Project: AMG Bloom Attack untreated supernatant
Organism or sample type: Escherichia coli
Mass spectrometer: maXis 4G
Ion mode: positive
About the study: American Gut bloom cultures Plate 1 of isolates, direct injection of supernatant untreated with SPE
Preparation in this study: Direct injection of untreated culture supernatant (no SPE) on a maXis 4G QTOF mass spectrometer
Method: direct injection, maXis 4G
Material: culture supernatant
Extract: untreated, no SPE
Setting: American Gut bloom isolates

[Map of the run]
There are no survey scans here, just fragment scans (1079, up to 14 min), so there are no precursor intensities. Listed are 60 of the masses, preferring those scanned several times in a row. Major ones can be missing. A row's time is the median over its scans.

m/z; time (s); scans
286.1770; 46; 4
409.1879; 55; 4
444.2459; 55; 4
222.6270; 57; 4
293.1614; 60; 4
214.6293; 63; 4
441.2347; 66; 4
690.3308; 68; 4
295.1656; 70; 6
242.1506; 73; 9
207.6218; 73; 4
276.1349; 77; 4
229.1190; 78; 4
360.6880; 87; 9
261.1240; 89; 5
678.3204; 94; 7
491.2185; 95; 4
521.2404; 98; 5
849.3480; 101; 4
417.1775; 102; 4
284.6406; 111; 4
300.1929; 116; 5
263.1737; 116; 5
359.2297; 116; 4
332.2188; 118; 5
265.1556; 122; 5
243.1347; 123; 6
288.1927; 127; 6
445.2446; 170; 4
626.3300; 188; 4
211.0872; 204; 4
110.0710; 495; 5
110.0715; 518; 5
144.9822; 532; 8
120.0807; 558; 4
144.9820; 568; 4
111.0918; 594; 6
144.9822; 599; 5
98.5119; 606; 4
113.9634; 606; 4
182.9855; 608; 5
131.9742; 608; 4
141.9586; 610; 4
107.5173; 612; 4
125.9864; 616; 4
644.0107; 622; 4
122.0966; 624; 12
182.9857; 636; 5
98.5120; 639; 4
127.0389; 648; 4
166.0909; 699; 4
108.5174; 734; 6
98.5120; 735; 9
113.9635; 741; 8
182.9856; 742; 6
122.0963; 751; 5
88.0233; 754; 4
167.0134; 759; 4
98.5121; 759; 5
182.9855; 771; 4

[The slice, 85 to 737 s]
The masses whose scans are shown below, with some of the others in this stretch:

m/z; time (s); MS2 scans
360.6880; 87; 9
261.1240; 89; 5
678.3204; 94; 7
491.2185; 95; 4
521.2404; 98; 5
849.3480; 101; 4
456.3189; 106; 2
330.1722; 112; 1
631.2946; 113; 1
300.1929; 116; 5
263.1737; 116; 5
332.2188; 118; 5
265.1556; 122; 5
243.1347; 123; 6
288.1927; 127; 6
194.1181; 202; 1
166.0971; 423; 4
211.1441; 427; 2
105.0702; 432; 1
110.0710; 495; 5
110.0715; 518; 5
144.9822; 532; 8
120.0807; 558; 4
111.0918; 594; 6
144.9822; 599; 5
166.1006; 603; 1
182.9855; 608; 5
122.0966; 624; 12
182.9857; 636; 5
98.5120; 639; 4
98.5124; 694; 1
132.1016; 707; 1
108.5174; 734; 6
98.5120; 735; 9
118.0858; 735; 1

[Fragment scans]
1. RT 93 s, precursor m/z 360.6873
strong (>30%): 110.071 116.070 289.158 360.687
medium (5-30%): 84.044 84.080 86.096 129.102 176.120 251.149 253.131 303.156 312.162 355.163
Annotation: Low-mass fragments fit 116.070 C5H10NO2+, 110.071 C5H8N3+, 86.096 C5H12N+, 84.080 C5H10N+, 84.044 C4H6NO+. Commonly read as 110.071 (histidine immonium), though other structures fit.

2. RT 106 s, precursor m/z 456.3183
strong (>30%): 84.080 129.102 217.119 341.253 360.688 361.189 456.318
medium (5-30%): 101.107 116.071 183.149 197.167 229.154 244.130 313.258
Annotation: Ion C22H42N5O5+, likely [M+H]+ of C22H41N5O5; structure open. (p = 0.95).
Assigned peaks: m/z 84.080 C5H10N+; m/z 101.107 C5H13N2+; m/z 116.071 C5H10NO2+; m/z 129.102 C6H13N2O+; m/z 183.149 C10H19N2O+; m/z 217.119 C9H17N2O4+; m/z 229.154 C11H21N2O3+; m/z 313.258 C16H33N4O2+; m/z 341.253 C17H33N4O3+; m/z 456.318 C22H42N5O5+ (precursor)

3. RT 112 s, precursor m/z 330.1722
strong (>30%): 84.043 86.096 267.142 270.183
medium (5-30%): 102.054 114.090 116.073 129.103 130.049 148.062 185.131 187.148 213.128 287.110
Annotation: Ion formula probably C19H24NO4+. A better scan would help confirm this.

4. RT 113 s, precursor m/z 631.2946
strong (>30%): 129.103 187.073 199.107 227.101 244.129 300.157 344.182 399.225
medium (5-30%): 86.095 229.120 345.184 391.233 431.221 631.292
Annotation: Ion formula probably C26H43N6O12+. (p = 0.68).
Assigned peaks: m/z 86.095 C5H12N+; m/z 187.073 C8H7N6+; m/z 199.107 C9H15N2O3+; m/z 227.101 C10H15N2O4+; m/z 229.120 C11H13N6+; m/z 244.129 C10H18N3O4+; m/z 344.182 C15H26N3O6+; m/z 431.221 C16H35N2O11+; m/z 631.292 C26H43N6O12+ (precursor)

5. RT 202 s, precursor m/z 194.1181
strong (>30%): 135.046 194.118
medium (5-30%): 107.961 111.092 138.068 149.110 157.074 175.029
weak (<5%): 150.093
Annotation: Ion formula C11H16NO2+; adduct and structure open. A better scan would help confirm this.

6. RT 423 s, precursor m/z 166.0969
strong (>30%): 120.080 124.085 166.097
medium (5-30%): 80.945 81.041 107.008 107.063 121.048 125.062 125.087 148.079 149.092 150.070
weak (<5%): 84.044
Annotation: Ion formula C8H12N3O+; adduct and structure open. A better scan would help confirm this.

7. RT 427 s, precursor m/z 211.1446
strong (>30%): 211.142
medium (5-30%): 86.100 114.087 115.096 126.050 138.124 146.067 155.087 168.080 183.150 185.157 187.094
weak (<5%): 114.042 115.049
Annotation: Precursor loses CO to 183.150. Low-mass fragments fit 115.049 C4H7N2O2+.

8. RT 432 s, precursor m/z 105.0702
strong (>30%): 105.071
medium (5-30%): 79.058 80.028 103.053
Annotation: Ion formula C8H9+; adduct and structure open. A better scan would help confirm this.

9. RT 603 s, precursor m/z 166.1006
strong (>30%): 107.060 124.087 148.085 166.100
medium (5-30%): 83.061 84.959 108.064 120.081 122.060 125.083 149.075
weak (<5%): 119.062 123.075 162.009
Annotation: Not annotated.

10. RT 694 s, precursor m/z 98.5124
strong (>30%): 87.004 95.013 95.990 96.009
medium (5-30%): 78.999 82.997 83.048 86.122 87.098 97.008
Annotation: Not annotated.

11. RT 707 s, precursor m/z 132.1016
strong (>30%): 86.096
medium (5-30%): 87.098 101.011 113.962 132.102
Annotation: Tentatively Leucine, CC(C)CC(N)C(=O)O or a related isomer (C6H13NO2, [M+H]+). (p = 0.61).
Assigned peaks: m/z 86.096 C5H12N+ (CH2O2 lost); m/z 132.102 C6H14NO2+ (precursor)

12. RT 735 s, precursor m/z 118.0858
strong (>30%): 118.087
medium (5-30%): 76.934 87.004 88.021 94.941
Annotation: Ion formula C5H12NO2+; adduct and structure open. A better scan would help confirm this.

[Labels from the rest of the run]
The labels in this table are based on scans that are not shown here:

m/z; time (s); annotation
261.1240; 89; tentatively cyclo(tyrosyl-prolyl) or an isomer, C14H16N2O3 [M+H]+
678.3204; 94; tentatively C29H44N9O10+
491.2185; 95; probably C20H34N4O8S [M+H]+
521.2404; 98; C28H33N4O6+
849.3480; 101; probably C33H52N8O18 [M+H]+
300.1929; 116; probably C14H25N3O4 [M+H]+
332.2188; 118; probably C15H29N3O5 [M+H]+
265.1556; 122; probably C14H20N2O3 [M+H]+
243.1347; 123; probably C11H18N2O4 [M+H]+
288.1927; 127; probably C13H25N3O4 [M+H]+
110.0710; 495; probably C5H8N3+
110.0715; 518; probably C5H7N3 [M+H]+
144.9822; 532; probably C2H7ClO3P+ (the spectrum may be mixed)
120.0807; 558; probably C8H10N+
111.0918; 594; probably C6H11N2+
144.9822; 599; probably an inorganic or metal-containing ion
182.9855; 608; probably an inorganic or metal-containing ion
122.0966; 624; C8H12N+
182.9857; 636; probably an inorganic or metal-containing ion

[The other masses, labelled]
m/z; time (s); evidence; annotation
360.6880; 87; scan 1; unknown
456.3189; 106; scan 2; probably C22H41N5O5 [M+H]+
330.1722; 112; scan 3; tentatively C19H24NO4+
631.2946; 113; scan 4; tentatively C26H43N6O12+
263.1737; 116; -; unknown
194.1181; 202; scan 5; probably C11H16NO2+
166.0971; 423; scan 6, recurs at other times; probably C8H12N3O+ (perhaps background, or a peak's tail)
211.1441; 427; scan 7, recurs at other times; unknown (perhaps background, or a peak's tail)
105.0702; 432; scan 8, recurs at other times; probably C8H9+ (perhaps background, or a peak's tail)
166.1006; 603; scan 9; unknown
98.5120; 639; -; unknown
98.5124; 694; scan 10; unknown
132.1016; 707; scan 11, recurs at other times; tentatively Leucine or an isomer, C6H13NO2 [M+H]+ (perhaps background, or a peak's tail)
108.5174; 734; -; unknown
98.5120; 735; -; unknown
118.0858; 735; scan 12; probably C5H12NO2+